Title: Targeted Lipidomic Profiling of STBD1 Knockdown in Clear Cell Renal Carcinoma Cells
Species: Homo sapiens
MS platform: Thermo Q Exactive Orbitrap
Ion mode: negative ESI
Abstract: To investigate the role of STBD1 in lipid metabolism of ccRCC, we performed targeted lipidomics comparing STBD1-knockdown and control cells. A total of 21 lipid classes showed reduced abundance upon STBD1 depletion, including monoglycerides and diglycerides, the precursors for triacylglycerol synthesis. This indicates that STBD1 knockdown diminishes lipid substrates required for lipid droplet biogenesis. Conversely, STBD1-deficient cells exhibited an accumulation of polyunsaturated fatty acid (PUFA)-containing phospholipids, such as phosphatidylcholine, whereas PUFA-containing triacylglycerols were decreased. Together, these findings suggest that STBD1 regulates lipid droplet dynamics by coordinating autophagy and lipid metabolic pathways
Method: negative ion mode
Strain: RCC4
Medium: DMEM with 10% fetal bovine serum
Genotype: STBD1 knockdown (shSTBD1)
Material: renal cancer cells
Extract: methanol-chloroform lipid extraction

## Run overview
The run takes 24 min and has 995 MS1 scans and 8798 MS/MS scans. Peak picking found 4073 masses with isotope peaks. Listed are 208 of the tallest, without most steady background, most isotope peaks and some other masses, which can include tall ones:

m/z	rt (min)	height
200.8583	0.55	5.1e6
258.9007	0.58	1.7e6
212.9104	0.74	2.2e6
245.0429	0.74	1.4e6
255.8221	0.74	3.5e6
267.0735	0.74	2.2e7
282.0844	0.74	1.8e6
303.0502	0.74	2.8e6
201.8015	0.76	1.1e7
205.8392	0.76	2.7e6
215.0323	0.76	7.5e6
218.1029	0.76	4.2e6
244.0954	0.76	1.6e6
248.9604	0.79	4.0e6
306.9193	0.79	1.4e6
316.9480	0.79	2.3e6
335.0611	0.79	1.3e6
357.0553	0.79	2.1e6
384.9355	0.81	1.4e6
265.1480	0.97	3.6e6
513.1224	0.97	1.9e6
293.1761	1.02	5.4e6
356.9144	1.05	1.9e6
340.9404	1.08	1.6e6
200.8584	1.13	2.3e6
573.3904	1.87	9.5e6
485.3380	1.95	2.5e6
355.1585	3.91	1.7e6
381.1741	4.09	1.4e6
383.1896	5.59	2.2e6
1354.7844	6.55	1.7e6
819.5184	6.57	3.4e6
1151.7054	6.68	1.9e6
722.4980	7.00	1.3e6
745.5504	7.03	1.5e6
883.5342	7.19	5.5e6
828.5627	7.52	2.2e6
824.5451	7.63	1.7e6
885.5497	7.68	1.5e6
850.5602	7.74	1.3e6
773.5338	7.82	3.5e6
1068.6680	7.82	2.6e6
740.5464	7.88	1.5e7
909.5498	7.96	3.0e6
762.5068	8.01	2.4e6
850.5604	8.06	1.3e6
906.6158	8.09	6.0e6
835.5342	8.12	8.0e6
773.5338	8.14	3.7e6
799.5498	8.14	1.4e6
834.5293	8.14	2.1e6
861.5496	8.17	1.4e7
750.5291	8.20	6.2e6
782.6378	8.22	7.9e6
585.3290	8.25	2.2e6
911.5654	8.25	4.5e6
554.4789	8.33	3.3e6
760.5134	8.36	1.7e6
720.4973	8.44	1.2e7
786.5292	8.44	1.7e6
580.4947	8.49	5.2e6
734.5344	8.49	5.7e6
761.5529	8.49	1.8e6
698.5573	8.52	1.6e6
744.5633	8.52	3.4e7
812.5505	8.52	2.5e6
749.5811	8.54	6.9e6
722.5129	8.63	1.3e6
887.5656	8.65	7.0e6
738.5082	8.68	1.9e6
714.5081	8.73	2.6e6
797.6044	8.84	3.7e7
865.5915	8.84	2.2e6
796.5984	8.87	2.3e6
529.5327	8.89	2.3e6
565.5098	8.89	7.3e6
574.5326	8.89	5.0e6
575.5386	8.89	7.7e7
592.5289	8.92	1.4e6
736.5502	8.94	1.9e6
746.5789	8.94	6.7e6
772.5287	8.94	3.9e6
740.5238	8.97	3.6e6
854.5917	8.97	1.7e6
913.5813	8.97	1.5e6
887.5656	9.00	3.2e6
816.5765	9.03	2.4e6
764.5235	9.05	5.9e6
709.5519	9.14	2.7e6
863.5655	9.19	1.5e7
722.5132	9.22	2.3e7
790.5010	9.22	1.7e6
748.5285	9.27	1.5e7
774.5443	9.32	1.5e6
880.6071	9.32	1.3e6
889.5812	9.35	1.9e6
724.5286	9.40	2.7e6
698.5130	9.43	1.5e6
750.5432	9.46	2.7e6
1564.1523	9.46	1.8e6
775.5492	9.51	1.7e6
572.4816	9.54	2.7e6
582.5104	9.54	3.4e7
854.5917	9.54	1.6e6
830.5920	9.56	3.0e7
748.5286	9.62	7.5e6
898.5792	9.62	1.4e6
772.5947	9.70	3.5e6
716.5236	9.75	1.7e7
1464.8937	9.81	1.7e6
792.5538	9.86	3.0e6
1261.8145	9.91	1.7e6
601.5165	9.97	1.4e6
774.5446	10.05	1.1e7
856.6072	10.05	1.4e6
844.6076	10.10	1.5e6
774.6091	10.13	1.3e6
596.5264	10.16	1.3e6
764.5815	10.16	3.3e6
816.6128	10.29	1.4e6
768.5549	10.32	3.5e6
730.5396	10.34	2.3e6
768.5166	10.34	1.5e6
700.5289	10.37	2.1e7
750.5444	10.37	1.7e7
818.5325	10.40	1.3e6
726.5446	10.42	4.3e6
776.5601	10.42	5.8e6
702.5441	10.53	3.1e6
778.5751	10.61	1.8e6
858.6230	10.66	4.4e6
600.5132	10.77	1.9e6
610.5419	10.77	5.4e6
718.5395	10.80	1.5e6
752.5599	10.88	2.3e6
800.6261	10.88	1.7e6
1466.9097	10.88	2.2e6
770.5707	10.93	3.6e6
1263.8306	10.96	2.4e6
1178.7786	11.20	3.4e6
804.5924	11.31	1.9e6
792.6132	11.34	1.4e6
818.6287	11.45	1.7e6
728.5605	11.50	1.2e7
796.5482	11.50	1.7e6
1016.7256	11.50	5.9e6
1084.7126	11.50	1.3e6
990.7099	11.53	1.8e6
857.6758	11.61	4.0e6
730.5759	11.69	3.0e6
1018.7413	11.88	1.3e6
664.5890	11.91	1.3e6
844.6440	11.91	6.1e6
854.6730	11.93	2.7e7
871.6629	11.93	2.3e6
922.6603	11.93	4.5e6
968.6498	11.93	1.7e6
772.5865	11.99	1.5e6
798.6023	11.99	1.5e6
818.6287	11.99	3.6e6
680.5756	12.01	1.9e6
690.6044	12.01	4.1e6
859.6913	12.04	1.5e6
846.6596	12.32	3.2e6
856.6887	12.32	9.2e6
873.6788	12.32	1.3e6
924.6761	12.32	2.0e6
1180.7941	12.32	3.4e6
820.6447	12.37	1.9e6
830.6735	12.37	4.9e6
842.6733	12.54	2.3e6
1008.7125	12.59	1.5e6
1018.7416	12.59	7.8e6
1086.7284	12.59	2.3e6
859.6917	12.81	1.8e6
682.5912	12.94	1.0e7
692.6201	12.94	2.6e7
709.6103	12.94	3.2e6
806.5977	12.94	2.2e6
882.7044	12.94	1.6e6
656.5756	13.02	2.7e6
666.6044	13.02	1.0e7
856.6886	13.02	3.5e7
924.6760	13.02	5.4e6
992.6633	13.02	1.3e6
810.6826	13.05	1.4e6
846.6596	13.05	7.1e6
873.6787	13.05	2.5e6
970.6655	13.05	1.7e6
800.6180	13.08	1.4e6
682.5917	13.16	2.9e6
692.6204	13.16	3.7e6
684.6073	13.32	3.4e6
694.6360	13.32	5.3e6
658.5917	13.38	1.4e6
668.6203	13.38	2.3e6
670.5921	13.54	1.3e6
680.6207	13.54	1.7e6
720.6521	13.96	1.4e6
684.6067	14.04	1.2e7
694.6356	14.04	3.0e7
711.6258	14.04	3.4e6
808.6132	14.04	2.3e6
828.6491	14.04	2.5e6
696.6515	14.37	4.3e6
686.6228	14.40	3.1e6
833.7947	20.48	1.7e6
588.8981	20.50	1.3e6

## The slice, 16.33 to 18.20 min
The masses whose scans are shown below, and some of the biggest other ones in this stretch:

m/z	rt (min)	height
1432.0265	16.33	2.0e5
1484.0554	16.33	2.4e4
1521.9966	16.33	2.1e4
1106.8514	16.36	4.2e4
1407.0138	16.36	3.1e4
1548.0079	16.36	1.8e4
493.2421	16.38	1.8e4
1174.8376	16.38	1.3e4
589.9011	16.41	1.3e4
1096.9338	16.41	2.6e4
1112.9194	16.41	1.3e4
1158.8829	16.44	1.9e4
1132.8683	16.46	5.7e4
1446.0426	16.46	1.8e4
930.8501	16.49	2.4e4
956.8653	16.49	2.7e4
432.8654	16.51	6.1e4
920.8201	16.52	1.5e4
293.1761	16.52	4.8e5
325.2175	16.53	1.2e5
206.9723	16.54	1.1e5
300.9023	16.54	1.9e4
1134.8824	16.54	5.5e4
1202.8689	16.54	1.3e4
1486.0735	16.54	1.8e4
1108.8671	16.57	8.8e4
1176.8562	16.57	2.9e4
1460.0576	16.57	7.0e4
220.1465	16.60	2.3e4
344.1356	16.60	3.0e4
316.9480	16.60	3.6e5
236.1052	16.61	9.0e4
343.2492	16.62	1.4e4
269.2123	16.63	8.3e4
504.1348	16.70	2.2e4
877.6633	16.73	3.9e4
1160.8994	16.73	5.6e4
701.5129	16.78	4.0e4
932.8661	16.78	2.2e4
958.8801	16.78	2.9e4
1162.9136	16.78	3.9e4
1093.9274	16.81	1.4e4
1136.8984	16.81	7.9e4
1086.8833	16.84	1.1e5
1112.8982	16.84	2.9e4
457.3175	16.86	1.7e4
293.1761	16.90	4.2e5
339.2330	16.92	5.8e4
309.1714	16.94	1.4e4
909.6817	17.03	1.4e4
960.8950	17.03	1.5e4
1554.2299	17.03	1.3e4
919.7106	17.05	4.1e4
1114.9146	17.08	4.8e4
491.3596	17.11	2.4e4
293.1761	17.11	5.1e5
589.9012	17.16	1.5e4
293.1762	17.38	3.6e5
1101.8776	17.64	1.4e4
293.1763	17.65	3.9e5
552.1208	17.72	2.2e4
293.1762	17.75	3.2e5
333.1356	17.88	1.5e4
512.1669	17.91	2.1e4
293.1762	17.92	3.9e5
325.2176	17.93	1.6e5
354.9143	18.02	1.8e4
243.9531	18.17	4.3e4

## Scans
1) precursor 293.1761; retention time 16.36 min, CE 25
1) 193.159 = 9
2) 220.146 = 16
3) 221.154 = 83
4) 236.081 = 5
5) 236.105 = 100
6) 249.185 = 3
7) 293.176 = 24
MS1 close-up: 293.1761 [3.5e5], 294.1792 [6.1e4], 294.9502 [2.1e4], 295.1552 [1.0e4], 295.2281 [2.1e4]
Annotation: Ion formula C17H25O4-; adduct and structure open. Confidence 1.00.
Annotated peaks:
- 193.159: C13H21O-
- 220.146: C14H20O2-•
- 221.154: C14H21O2- loss of C3H4O2
- 236.105: C13H16O4-•
- 293.176: C17H25O4- precursor

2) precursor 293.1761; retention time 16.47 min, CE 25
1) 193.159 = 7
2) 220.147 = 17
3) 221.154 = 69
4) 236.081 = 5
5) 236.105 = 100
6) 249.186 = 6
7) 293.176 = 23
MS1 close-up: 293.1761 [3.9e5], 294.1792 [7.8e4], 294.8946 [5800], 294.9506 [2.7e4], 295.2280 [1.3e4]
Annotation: Ion formula C17H25O4-; adduct and structure open. Confidence 1.00.
Annotated peaks:
- 193.159: C13H21O-
- 220.147: C14H20O2-•
- 221.154: C14H21O2- loss of C3H4O2
- 236.105: C13H16O4-•
- 249.186: C16H25O2- loss of CO2
- 293.176: C17H25O4- precursor

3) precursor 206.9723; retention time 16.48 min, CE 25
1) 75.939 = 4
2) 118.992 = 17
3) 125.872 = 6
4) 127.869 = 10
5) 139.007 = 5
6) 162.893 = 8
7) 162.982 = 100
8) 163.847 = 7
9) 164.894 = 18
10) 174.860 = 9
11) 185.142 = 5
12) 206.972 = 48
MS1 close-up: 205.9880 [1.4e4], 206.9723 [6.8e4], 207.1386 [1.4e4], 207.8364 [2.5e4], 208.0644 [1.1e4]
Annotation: Reads as inorganic or metal-containing ion. Confidence 0.80.

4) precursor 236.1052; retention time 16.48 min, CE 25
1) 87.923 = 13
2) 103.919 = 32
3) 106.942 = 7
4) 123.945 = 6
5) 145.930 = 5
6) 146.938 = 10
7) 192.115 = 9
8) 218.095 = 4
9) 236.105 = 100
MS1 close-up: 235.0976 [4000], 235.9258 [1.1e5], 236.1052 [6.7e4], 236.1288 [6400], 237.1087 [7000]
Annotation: Reads as inorganic or metal-containing ion. A better scan would help confirm this. Confidence 0.78. The spectrum may be mixed.

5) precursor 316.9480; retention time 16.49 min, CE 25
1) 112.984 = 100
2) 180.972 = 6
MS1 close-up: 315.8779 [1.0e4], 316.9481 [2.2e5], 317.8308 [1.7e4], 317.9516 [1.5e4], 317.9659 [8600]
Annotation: Reads as inorganic or metal-containing ion. Confidence 0.65.

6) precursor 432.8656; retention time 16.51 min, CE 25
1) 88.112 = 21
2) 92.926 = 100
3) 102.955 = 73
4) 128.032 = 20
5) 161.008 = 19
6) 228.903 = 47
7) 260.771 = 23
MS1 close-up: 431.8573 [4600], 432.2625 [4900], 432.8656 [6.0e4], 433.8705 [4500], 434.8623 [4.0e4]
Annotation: Reads as inorganic or metal-containing ion. Confidence 0.80.

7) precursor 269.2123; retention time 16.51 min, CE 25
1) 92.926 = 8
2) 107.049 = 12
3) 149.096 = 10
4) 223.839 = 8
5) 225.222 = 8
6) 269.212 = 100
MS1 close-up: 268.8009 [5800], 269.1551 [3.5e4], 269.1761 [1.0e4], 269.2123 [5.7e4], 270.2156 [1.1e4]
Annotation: Ion formula C16H29O3-; adduct and structure open. A better scan would help confirm this.

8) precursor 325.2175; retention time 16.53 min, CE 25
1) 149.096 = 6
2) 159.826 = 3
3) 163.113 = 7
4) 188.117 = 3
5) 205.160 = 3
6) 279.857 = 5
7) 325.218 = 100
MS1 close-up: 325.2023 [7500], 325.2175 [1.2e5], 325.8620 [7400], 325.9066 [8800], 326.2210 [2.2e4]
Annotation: Ion formula C22H29O2-; adduct and structure open. Confidence 0.96.
Annotated peaks:
- 149.096: C10H13O-
- 163.113: C11H15O-
- 205.160: C14H21O-
- 325.218: C22H29O2- precursor

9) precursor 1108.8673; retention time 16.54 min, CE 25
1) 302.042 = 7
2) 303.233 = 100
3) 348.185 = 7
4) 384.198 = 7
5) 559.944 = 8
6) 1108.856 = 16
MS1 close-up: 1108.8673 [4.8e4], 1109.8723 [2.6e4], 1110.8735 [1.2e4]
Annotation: Tentatively the lipid PC 60:8 (C68H120NO8P, [M-H]-). Confidence 0.56.
Annotated peaks:
- 303.233: C20H31O2-
- 384.198: C26H26NO2-
- 1108.856: C68H119NO8P- precursor

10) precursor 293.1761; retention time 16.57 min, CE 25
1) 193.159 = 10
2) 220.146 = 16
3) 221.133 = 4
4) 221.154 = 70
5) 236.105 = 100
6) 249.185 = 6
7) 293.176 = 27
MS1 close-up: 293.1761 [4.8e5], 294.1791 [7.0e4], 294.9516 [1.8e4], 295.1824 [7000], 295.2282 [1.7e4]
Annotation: Ion formula C17H25O4-; adduct and structure open. Confidence 1.00.
Annotated peaks:
- 193.159: C13H21O-
- 220.146: C14H20O2-•
- 221.133: C17H17-
- 221.154: C14H21O2- loss of C3H4O2
- 236.105: C13H16O4-•
- 249.185: C16H25O2- loss of CO2
- 293.176: C17H25O4- precursor

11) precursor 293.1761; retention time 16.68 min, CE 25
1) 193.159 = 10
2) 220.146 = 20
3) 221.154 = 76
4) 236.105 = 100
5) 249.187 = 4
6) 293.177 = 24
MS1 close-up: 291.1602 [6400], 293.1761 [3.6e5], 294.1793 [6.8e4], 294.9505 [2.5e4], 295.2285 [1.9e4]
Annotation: Ion formula C17H25O4-; adduct and structure open. Confidence 1.00.
Annotated peaks:
- 193.159: C13H21O-
- 220.146: C14H20O2-•
- 221.154: C14H21O2- loss of C3H4O2
- 236.105: C13H16O4-•
- 293.177: C17H25O4- precursor

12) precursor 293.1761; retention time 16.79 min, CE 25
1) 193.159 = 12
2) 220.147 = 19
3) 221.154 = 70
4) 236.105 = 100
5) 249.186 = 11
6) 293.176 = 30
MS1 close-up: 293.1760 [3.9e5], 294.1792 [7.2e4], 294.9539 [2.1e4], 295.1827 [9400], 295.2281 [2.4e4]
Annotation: Ion formula C17H25O4-; adduct and structure open. Confidence 1.00.
Annotated peaks:
- 193.159: C13H21O-
- 220.147: C14H20O2-•
- 221.154: C14H21O2- loss of C3H4O2
- 236.105: C13H16O4-•
- 249.186: C16H25O2- loss of CO2
- 293.176: C17H25O4- precursor

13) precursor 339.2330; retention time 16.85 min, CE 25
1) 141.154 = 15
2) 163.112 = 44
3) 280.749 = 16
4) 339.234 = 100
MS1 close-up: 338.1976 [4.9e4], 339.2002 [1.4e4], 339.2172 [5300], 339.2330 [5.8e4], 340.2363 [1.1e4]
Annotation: Ion C23H31O2-, likely [M-H]- of C23H32O2; structure open. Confidence 0.92.
Structure candidates for C23H32O2 [M-H]-, most likely first:
- 2,2`-Methylenebis(6-tert-butyl-p-cresol), Cc1cc(Cc2cc(C)cc(C(C)(C)C)c2O)c(O)c(C(C)(C)C)c1, p=44%
- Cc1ccc(Cc2ccc(C)c(C(C)(C)C)c2O)c(O)c1C(C)(C)C, p=7%
- 2-[(2-hydroxy-3-pentylphenyl)methyl]-6-pentylphenol, CCCCCc1cccc(Cc2cccc(CCCCC)c2O)c1O, p=4%
- Cc1cc(O)c(C(C)(C)C)cc1Cc1cc(C(C)(C)C)c(O)cc1C, p=4%
- other, p=41%
Annotated peaks:
- 163.112: C11H15O-
- 339.234: C23H31O2- precursor

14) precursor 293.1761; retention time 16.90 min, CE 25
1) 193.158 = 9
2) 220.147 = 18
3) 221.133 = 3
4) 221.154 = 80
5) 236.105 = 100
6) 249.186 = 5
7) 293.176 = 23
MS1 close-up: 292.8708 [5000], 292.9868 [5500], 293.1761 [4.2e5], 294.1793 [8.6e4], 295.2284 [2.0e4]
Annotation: Ion formula C17H25O4-; adduct and structure open. Confidence 1.00.
Annotated peaks:
- 220.147: C14H20O2-•
- 221.154: C14H21O2- loss of C3H4O2
- 236.105: C13H16O4-•
- 249.186: C16H25O2- loss of CO2
- 293.176: C17H25O4- precursor

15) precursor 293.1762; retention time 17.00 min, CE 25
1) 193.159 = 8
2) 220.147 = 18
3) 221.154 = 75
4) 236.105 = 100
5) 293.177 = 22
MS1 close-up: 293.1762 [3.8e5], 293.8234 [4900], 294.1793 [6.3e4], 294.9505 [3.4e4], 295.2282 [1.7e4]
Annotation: Ion formula C17H25O4-; adduct and structure open. Confidence 1.00.
Annotated peaks:
- 193.159: C13H21O-
- 220.147: C14H20O2-•
- 221.154: C14H21O2- loss of C3H4O2
- 236.105: C13H16O4-•
- 293.177: C17H25O4- precursor

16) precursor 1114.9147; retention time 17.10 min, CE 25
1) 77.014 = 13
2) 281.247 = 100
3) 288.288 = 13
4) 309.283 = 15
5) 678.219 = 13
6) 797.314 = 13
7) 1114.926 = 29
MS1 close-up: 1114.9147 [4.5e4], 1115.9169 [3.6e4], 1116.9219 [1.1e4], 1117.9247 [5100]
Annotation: Tentative composition C68H125NO8P-.

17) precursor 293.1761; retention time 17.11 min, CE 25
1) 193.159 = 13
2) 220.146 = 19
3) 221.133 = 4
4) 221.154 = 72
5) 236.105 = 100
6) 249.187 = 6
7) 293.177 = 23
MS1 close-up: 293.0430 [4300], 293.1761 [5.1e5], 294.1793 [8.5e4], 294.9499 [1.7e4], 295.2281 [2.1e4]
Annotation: Ion formula C17H25O4-; adduct and structure open. Confidence 1.00.
Annotated peaks:
- 193.159: C13H21O-
- 220.146: C14H20O2-•
- 221.154: C14H21O2- loss of C3H4O2
- 236.105: C13H16O4-•
- 249.187: C16H25O2- loss of CO2
- 293.177: C17H25O4- precursor

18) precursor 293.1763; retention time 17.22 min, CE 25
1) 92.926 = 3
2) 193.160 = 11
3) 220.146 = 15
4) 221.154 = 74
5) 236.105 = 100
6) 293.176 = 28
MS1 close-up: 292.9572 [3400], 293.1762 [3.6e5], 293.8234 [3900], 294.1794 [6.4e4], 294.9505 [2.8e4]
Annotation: Ion formula C17H25O4-; adduct and structure open. Confidence 1.00.
Annotated peaks:
- 193.160: C13H21O-
- 220.146: C14H20O2-•
- 221.154: C14H21O2- loss of C3H4O2
- 236.105: C13H16O4-•
- 293.176: C17H25O4- precursor

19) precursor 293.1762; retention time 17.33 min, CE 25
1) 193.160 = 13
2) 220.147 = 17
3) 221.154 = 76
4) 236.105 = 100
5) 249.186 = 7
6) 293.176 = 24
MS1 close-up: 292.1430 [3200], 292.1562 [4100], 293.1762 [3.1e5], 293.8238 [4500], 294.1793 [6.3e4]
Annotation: Ion formula C17H25O4-; adduct and structure open. Confidence 1.00.
Annotated peaks:
- 193.160: C13H21O-
- 220.147: C14H20O2-•
- 221.154: C14H21O2- loss of C3H4O2
- 236.105: C13H16O4-•
- 249.186: C16H25O2- loss of CO2
- 293.176: C17H25O4- precursor

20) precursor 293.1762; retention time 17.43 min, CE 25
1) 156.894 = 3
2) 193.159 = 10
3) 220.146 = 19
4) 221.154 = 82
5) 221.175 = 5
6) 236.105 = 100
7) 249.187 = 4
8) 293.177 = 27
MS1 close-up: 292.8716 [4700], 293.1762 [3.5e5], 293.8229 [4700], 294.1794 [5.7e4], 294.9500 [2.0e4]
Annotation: Ion formula C17H25O4-; adduct and structure open. Confidence 1.00.
Annotated peaks:
- 193.159: C13H21O-
- 220.146: C14H20O2-•
- 221.154: C14H21O2- loss of C3H4O2
- 236.105: C13H16O4-•
- 293.177: C17H25O4- precursor

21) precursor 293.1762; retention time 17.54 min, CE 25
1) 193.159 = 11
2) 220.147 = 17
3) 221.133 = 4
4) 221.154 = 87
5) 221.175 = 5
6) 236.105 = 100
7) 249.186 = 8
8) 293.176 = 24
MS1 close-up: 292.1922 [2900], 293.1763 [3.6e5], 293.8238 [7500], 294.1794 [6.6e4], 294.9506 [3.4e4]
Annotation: Ion formula C17H25O4-; adduct and structure open. Confidence 1.00.
Annotated peaks:
- 193.159: C13H21O-
- 220.147: C14H20O2-•
- 221.154: C14H21O2- loss of C3H4O2
- 236.105: C13H16O4-•
- 249.186: C16H25O2- loss of CO2
- 293.176: C17H25O4- precursor

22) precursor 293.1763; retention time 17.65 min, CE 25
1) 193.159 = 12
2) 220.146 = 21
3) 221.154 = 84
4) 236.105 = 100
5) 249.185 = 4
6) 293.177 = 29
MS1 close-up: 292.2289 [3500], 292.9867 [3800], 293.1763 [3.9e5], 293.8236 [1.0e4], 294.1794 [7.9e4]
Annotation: Ion C17H25O4-, likely [M-H]- of C17H26O4; structure open. Confidence 0.98.
Structure candidates for C17H26O4 [M-H]-, most likely first:
- CC(C)(C)C1=CC(O)(CCC(=O)O)C=C(C(C)(C)C)C1=O, p=37%
- CCOC(=O)C1=CC(O)(C(C)(C)C)C(=O)C(C(C)(C)C)=C1, p=4%
- (3,5-ditert-butyl-4-hydroxyphenyl) 3-hydroxypropanoate, CC(C)(C)c1cc(OC(=O)CCO)cc(C(C)(C)C)c1O, p=4%
- other, p=55%
Annotated peaks:
- 193.159: C13H21O-
- 220.146: C14H20O2-•
- 221.154: C14H21O2- loss of C3H4O2
- 236.105: C13H16O4-•
- 293.177: C17H25O4- precursor

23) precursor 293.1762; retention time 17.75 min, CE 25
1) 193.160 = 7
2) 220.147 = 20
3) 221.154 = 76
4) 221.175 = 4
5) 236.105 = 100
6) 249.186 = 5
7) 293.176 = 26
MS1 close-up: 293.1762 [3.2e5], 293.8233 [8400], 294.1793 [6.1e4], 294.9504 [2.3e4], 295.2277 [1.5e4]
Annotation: Ion formula C17H25O4-; adduct and structure open. Confidence 1.00.
Annotated peaks:
- 193.160: C13H21O-
- 220.147: C14H20O2-•
- 221.154: C14H21O2- loss of C3H4O2
- 236.105: C13H16O4-•
- 249.186: C16H25O2- loss of CO2
- 293.176: C17H25O4- precursor

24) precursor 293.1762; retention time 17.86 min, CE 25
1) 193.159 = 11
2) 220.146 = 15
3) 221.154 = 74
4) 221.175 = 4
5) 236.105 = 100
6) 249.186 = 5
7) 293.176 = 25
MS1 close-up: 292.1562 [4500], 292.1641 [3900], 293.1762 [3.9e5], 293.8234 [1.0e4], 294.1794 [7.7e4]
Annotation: Ion formula C17H25O4-; adduct and structure open. Confidence 1.00.
Annotated peaks:
- 193.159: C13H21O-
- 220.146: C14H20O2-•
- 221.154: C14H21O2- loss of C3H4O2
- 236.105: C13H16O4-•
- 249.186: C16H25O2- loss of CO2
- 293.176: C17H25O4- precursor

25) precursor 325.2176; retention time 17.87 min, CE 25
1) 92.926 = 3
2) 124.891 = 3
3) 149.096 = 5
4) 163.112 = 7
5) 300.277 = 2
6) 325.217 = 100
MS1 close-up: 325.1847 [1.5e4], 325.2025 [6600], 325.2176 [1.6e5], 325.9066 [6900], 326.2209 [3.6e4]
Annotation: Ion formula C22H29O2-; adduct and structure open. Confidence 0.91.
Annotated peaks:
- 149.096: C10H13O-
- 163.112: C11H15O-
- 325.217: C22H29O2- precursor

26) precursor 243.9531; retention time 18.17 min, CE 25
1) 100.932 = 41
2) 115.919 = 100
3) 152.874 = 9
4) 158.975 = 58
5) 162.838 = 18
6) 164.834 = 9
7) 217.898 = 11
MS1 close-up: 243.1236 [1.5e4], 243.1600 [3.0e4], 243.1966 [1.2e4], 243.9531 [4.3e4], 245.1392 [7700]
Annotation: Reads as inorganic or metal-containing ion. Confidence 0.80.

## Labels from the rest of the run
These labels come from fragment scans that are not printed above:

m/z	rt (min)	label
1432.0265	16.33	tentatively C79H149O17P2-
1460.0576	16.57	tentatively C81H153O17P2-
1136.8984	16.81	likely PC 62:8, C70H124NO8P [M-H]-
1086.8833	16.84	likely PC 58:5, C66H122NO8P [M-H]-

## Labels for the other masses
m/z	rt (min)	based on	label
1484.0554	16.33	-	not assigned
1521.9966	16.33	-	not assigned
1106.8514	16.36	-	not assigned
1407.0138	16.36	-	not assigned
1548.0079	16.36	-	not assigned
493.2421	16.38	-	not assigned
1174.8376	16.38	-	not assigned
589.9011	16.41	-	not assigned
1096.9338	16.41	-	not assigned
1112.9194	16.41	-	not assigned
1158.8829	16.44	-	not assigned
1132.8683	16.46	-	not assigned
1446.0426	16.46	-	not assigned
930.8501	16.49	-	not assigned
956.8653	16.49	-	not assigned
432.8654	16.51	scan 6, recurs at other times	probably an inorganic or metal-containing ion (perhaps background, or a peak's tail)
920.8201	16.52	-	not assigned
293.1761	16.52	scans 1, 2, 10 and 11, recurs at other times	C17H25O4- (perhaps background, or a peak's tail)
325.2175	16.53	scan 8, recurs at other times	C22H29O2- (perhaps background, or a peak's tail)
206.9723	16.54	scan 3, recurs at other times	probably an inorganic or metal-containing ion (perhaps background, or a peak's tail)
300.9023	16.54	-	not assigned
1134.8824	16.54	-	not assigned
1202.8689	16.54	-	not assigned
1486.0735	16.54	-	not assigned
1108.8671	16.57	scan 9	tentatively PC 60:8, C68H120NO8P [M-H]-
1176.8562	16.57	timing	probably [M-H+HCOONa]- of the molecule that gives 1108.8671 (tentatively PC 60:8)
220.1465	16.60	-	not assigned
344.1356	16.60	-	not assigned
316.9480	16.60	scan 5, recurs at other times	probably an inorganic or metal-containing ion (perhaps background, or a peak's tail)
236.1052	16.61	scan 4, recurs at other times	probably an inorganic or metal-containing ion (perhaps background, or a peak's tail)
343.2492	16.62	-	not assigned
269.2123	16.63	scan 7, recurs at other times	probably C16H29O3- (perhaps background, or a peak's tail)
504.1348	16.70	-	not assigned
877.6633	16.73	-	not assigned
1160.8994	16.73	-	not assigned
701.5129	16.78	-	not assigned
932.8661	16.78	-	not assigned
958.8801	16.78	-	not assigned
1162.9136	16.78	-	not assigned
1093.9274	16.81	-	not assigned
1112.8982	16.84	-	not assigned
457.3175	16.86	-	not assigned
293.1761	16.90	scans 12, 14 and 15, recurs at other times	C17H25O4- (perhaps background, or a peak's tail)
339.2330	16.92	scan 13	probably C23H32O2 [M-H]-
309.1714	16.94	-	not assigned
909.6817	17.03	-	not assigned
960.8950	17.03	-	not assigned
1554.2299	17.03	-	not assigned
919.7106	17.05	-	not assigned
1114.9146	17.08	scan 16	tentatively C68H125NO8P-
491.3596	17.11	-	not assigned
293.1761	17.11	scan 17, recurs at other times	C17H25O4- (perhaps background, or a peak's tail)
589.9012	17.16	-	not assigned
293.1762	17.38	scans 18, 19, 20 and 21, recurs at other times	C17H25O4- (perhaps background, or a peak's tail)
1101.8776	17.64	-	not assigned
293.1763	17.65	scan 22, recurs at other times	probably C17H26O4 [M-H]- (perhaps background, or a peak's tail)
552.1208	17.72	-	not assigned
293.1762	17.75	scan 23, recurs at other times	C17H25O4- (perhaps background, or a peak's tail)
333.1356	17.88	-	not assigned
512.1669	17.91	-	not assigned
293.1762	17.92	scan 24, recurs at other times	C17H25O4- (perhaps background, or a peak's tail)
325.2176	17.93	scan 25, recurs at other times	C22H29O2- (perhaps background, or a peak's tail)
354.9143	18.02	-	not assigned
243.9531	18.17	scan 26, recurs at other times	probably an inorganic or metal-containing ion (perhaps background, or a peak's tail)

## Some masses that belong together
- At 16.57 min, 2 masses probably come from one molecule, tentatively PC 60:8 (C68H120NO8P): 1108.8671 [M-H]- and 1176.8562 [M-H+HCOONa]-.